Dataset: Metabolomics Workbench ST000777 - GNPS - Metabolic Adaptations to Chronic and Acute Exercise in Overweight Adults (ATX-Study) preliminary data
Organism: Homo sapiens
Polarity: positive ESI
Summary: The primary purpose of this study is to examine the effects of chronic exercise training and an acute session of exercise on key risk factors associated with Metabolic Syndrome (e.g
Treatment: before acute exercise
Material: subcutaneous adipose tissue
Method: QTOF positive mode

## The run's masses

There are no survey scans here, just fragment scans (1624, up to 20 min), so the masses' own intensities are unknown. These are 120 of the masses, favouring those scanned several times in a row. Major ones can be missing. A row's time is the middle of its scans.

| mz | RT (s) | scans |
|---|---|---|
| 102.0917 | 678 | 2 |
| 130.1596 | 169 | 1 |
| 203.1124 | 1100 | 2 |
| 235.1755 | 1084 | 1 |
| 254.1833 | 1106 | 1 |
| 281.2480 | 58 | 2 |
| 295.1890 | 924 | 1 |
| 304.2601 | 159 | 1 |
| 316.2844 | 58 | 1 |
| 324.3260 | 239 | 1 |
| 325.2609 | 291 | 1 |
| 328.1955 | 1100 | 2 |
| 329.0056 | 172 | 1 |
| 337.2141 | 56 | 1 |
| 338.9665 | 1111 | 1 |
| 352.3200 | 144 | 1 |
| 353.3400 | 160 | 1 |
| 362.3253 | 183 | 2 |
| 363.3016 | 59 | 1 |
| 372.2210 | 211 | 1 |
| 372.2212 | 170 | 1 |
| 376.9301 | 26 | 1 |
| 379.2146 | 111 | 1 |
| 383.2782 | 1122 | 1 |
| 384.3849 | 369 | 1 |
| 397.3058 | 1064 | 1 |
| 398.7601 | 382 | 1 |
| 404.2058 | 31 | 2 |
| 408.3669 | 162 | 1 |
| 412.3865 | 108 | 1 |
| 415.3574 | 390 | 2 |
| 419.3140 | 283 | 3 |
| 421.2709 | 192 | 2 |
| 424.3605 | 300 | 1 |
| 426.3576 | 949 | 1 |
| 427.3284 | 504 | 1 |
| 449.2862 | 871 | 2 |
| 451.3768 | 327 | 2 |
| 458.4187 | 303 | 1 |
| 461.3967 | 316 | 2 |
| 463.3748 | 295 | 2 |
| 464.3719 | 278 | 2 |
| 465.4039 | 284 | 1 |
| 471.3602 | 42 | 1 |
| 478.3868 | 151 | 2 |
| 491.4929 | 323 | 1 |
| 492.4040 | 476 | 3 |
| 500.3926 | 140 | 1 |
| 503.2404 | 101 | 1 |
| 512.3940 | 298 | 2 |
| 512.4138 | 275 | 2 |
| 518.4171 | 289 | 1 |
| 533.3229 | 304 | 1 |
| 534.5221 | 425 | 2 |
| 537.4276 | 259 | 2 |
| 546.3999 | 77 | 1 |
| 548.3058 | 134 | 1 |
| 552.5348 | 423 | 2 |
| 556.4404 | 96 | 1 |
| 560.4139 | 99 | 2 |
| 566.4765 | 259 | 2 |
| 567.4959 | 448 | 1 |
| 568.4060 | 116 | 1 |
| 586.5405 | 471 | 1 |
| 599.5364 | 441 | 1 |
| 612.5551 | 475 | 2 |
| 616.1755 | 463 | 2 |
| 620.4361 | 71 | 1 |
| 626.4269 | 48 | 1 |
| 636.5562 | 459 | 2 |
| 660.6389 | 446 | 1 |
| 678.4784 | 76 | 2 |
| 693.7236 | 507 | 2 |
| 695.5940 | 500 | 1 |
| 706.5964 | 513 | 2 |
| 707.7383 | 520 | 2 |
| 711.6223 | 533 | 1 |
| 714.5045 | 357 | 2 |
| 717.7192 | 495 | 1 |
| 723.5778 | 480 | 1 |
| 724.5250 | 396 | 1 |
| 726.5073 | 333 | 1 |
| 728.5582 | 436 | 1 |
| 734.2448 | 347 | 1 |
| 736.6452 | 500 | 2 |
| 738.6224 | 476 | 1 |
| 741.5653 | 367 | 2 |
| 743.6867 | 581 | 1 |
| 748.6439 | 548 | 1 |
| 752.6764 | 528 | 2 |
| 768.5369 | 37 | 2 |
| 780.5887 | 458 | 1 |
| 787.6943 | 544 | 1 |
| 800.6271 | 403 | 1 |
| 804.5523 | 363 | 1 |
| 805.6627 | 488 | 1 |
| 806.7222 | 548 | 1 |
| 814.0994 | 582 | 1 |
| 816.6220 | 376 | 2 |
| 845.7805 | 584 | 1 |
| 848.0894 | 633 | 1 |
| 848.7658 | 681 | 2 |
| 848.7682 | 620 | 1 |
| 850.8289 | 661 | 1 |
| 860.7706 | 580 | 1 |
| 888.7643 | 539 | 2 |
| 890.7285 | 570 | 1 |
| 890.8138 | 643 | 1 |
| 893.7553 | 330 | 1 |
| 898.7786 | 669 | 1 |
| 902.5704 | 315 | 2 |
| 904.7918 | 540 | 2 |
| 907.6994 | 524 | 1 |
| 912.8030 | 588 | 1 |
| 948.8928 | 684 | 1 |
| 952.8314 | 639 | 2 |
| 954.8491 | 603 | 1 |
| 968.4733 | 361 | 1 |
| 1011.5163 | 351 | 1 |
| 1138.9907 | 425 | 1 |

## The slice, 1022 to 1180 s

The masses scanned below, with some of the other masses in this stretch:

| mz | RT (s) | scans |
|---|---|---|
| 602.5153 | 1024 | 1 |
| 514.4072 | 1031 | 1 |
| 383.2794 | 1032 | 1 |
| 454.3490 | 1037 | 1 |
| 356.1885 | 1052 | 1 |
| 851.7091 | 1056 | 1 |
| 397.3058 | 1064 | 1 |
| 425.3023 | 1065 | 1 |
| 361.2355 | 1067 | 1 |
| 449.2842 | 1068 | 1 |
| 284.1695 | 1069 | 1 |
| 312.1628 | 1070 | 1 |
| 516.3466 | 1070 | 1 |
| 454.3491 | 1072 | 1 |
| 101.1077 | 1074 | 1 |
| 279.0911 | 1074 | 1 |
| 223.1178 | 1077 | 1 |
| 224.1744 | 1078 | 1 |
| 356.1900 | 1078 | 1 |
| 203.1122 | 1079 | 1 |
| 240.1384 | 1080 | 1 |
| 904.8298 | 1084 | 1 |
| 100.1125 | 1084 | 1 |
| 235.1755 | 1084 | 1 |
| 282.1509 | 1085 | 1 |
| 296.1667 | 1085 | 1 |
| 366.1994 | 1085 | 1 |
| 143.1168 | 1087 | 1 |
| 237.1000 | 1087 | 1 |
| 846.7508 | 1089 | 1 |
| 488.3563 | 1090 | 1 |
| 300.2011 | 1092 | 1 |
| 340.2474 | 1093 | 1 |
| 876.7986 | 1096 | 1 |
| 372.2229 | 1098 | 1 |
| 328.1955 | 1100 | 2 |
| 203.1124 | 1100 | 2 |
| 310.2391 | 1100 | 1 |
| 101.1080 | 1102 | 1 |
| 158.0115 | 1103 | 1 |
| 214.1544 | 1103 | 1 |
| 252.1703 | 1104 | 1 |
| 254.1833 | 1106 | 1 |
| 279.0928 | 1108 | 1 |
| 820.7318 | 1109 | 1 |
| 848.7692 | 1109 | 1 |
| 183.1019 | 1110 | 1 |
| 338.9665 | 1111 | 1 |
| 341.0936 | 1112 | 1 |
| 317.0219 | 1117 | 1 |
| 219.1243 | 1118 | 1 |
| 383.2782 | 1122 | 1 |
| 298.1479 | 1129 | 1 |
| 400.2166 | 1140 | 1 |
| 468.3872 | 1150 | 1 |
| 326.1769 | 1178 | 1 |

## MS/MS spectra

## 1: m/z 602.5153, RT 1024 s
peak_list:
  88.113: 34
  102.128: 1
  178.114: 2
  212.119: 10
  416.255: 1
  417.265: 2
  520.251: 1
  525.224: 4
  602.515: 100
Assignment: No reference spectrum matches. Ranked ion formulas (unconfirmed): C38H68NO4+ 0.19. Fragments with one fitting formula: 88.113 C5H14N+.

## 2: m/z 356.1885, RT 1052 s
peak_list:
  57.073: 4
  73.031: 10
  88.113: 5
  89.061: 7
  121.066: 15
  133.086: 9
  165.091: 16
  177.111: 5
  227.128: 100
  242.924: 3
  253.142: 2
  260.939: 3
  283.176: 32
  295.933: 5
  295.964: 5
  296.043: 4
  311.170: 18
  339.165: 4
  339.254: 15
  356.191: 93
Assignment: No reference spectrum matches. Ranked ion formulas (unconfirmed): C14H30NO9+ 0.14. Precursor loses CH3NO to 311.170. Fragments with one fitting formula: 89.061 C4H9O2+.

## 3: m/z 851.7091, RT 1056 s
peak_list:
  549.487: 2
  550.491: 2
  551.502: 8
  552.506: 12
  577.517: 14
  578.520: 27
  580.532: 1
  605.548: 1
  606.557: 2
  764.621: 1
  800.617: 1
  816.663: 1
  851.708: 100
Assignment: Ion formula probably C53H96NaO6+. The call may need more than this one scan.

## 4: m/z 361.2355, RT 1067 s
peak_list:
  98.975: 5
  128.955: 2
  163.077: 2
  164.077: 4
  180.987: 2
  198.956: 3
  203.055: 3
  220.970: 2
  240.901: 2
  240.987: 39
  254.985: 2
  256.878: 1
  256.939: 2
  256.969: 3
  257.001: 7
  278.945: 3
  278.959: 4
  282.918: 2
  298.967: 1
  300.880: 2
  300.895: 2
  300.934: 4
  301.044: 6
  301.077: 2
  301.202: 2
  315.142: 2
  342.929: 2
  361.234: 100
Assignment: Ion formula probably C20H34NaO4+. This ion alone may not settle the call.

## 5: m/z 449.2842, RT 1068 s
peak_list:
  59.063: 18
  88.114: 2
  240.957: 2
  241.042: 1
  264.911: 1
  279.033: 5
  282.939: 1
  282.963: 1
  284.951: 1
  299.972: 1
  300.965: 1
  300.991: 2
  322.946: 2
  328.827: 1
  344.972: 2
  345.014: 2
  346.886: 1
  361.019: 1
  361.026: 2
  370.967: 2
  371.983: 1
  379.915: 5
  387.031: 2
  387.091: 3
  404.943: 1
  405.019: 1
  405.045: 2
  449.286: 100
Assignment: Ion formula probably C24H42NaO6+. This ion alone may not settle the call.

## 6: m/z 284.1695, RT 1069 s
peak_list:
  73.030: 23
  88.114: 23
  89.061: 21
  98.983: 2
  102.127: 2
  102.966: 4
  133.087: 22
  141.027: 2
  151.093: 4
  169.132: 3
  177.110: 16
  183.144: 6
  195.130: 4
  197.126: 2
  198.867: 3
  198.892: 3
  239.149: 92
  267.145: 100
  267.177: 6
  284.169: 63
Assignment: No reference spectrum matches. Ranked ion formulas (unconfirmed): C11H26NO7+ 0.79. Under C11H26NO7+: assigned ions: 267.145 C11H23O7+, 239.149 C10H23O6+, 133.087 C6H13O3+, 89.061 C4H9O2+. Precursor loses NH3 to 267.145, CH3NO to 239.149.

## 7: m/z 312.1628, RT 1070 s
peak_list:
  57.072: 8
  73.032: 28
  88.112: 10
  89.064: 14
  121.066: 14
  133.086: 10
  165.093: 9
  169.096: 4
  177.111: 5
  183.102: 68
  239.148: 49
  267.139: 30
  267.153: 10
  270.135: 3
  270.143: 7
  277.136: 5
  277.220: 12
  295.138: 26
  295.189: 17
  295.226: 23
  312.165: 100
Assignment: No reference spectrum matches. No confident formula. Precursor loses NH3 to 295.138. Fragments with one fitting formula: 121.066 C8H9O+, 88.112 C5H14N+.

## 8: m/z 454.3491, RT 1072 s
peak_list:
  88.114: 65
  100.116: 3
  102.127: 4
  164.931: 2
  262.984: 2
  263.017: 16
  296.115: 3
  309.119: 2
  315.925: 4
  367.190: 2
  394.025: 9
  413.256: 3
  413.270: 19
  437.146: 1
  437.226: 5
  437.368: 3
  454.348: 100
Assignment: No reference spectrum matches. No confident formula. Fragments with one fitting formula: 102.127 C6H16N+, 88.114 C5H14N+.

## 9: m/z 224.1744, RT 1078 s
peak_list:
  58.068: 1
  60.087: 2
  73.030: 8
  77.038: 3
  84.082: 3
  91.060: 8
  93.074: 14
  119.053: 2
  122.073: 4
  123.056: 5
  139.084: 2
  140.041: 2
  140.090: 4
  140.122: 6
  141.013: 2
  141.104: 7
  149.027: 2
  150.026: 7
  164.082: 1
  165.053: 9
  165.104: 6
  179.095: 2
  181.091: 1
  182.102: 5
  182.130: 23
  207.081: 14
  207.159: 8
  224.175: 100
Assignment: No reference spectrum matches. No confident formula. Fragments with one fitting formula: 77.038 C6H5+.

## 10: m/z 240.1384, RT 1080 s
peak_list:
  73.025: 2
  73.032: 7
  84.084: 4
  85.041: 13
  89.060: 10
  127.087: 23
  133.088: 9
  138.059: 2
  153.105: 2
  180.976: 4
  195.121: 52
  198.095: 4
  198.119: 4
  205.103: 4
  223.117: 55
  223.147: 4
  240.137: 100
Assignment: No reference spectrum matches. No confident formula. Fragments with one fitting formula: 89.060 C4H9O2+.

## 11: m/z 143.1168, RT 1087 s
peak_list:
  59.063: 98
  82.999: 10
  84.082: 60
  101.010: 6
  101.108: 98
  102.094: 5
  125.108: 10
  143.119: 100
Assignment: Ion C7H15N2O+, likely [M+H]+ of C7H14N2O; structure open.
Peak assignments:
- 143.119 precursor
- 125.108 C7H13N2+
- 101.108 C5H13N2+
- 84.082 C5H10N+

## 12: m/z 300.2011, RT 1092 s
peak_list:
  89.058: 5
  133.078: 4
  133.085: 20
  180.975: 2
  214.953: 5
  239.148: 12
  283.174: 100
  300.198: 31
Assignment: [M+NH4]+ of C12H26O7; probably Hexaethylene glycol, OCCOCCOCCOCCOCCOCCO or a near isomer. Likely class: Organooxygen compounds.
Peak assignments:
- 283.174 C12H27O7+
- 239.148 C10H23O6+
- 133.085 C6H13O3+
Ranked candidates for C12H26O7 [M+NH4]+:
- Hexaethylene glycol, OCCOCCOCCOCCOCCOCCO: 0.47
- other: 0.53

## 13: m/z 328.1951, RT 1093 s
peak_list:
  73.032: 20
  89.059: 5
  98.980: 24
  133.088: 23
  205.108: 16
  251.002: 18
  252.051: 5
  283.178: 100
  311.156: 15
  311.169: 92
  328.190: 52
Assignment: Ion formula probably C13H30NO8+. This scan alone may not settle the call.

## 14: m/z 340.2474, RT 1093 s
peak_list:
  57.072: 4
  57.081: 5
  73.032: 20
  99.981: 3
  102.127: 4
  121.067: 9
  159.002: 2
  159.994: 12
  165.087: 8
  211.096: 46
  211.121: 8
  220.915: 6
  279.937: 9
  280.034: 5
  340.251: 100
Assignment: Ion formula probably C19H34NO4+.

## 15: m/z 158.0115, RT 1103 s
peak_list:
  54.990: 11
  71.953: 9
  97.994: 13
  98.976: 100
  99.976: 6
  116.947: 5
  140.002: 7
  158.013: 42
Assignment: Reads as inorganic or metal-containing ion.

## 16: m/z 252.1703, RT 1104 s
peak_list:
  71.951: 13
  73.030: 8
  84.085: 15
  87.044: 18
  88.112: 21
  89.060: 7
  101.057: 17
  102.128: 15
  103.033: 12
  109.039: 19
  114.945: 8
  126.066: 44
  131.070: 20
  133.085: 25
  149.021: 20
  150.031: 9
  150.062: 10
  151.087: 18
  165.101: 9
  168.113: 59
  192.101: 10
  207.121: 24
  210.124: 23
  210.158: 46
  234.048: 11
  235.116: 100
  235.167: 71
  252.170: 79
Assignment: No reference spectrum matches. No confident formula. Precursor loses C3H6 to 210.124. Fragments with one fitting formula: 102.128 C6H16N+, 89.060 C4H9O2+, 88.112 C5H14N+, 87.044 C4H7O2+.

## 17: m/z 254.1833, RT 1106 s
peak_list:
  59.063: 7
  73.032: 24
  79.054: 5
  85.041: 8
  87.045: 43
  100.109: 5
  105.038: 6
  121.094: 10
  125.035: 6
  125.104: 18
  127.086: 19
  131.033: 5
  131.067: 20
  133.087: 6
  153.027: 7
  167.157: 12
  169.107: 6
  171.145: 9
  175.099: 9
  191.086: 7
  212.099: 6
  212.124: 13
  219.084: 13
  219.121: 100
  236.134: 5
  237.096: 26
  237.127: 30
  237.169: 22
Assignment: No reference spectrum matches. No confident formula. Fragments with one fitting formula: 87.045 C4H7O2+.

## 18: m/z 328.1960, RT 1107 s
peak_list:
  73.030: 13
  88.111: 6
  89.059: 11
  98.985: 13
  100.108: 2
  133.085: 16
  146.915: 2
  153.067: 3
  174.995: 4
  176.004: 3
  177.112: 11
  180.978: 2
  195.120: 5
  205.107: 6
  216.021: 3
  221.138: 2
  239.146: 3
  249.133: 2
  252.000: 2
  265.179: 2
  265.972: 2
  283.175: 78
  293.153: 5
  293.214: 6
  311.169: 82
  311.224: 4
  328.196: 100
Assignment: [M+NH4]+ of C13H26O8; a weak lead is O=COCCOCCOCCOCCOCCOCCO or something close to it.
Peak assignments:
- 328.196 precursor
- 311.169 C13H27O8+
- 283.175 C12H27O7+
- 177.112 C8H17O4+
- 133.085 C6H13O3+
- 89.059 C4H9O2+
Ranked candidates for C13H26O8 [M+NH4]+:
- O=COCCOCCOCCOCCOCCOCCO: 0.40
- other: 0.60

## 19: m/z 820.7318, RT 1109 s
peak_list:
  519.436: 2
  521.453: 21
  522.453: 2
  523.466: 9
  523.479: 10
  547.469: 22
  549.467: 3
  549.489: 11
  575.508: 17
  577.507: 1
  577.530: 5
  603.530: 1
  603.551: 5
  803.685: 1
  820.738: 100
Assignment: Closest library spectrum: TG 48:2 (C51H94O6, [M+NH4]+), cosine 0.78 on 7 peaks; too weak to name it. No confident formula.

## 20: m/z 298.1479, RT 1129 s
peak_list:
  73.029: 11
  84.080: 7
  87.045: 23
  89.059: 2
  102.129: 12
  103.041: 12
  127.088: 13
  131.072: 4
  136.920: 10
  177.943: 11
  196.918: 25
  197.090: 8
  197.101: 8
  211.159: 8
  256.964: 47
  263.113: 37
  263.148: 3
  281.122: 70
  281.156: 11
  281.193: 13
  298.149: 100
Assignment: Ion formula probably C11H24NO8+. The call may need more than this one scan.
Peak assignments:
- 298.149 precursor
- 281.122 C11H21O8+
- 263.113 C11H19O7+
- 197.101 C7H17O6+
- 131.072 C6H11O3+
- 87.045 C4H7O2+
- 73.029 C3H5O2+
Ranked candidates for C11H20O8 [M+NH4]+:
- O=COCCOCCOCCOCCOCC(=O)O (in silico): 0.10
- other: 0.90

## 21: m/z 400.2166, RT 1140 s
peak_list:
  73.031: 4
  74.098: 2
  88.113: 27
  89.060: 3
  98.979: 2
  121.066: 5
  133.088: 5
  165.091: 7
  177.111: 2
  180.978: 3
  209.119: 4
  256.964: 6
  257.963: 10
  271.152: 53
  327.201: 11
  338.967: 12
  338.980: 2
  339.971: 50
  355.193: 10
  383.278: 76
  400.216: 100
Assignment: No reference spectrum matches. No confident formula. Fragments with one fitting formula: 121.066 C8H9O+, 88.113 C5H14N+.

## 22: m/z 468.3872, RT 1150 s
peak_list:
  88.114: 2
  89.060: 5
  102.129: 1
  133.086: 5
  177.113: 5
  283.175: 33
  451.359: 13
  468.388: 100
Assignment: [M+NH4]+ of C24H50O7; a weak lead is Hexaethylene glycol monododecyl ether, CCCCCCCCCCCCOCCOCCOCCOCCOCCOCCO or something close to it. Likely class: Organooxygen compounds.
Peak assignments:
- 468.388 precursor
- 283.175 C12H27O7+
Ranked candidates for C24H50O7 [M+NH4]+:
- Hexaethylene glycol monododecyl ether, CCCCCCCCCCCCOCCOCCOCCOCCOCCOCCO: 0.27
- CCCCCCCCCCC(C)OCCOCCOCCOCCOCCOCCO (in silico): 0.04
- CCCCCCCC(CCCC)OCCOCCOCCOCCOCCOCCO: 0.03
- other: 0.66

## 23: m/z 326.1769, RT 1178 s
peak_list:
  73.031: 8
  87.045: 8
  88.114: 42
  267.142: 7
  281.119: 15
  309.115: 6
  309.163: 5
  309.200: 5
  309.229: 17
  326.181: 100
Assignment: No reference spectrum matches. No confident formula. Precursor loses C2H7N to 281.119. Fragments with one fitting formula: 87.045 C4H7O2+.

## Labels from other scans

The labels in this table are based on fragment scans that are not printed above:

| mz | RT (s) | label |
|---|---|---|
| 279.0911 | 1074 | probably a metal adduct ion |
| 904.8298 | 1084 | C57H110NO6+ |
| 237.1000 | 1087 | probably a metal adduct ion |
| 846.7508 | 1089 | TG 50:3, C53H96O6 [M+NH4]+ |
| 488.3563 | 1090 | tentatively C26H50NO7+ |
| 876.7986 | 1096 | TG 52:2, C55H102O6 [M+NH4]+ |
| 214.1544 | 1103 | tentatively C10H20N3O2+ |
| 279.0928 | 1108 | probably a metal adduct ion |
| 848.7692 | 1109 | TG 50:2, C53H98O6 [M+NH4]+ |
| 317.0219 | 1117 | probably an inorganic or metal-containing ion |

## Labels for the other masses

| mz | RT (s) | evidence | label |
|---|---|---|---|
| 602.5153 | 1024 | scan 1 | unlabelled |
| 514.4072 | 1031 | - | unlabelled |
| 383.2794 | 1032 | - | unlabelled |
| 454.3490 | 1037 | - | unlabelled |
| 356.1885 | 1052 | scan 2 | unlabelled |
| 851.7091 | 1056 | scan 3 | tentatively C53H96NaO6+ |
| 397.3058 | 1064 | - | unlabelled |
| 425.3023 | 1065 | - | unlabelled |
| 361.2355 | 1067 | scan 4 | tentatively C20H34NaO4+ |
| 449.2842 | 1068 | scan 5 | tentatively C24H42NaO6+ |
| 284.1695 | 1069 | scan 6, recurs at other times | unlabelled (perhaps background, or a peak's tail) |
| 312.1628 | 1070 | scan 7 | unlabelled |
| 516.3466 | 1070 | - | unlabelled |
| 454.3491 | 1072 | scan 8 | unlabelled |
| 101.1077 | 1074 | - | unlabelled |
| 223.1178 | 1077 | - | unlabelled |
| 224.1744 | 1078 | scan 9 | unlabelled |
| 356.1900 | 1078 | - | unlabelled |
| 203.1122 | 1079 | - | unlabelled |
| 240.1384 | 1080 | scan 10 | unlabelled |
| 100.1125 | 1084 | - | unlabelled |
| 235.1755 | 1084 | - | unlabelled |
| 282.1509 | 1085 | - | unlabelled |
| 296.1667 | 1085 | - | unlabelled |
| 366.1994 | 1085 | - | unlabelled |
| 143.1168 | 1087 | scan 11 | probably C7H14N2O [M+H]+ |
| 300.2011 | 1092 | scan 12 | likely Hexaethylene glycol or an isomer, C12H26O7 [M+NH4]+, usually a lab contaminant |
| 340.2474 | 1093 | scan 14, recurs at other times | tentatively C19H34NO4+ (perhaps background, or a peak's tail) |
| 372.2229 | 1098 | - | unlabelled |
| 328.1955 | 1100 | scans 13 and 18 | tentatively O=COCCOCCOCCOCCOCCOCCO or an isomer, C13H26O8 [M+NH4]+, usually a lab contaminant |
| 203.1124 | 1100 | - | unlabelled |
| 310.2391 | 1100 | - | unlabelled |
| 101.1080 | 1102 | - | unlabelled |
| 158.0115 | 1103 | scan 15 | probably an inorganic or metal-containing ion |
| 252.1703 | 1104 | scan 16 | unlabelled |
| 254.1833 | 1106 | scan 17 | unlabelled |
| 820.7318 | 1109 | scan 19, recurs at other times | unlabelled (perhaps background, or a peak's tail) |
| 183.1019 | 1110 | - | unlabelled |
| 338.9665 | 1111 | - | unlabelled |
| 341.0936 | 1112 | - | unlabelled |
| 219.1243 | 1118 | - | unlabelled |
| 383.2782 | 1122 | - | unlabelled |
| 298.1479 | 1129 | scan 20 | tentatively C11H24NO8+ |
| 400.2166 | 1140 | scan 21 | unlabelled |
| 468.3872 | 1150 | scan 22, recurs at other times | tentatively Hexaethylene glycol monododecyl ether or an isomer, C24H50O7 [M+NH4]+, usually a lab contaminant (perhaps background, or a peak's tail) |
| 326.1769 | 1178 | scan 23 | unlabelled |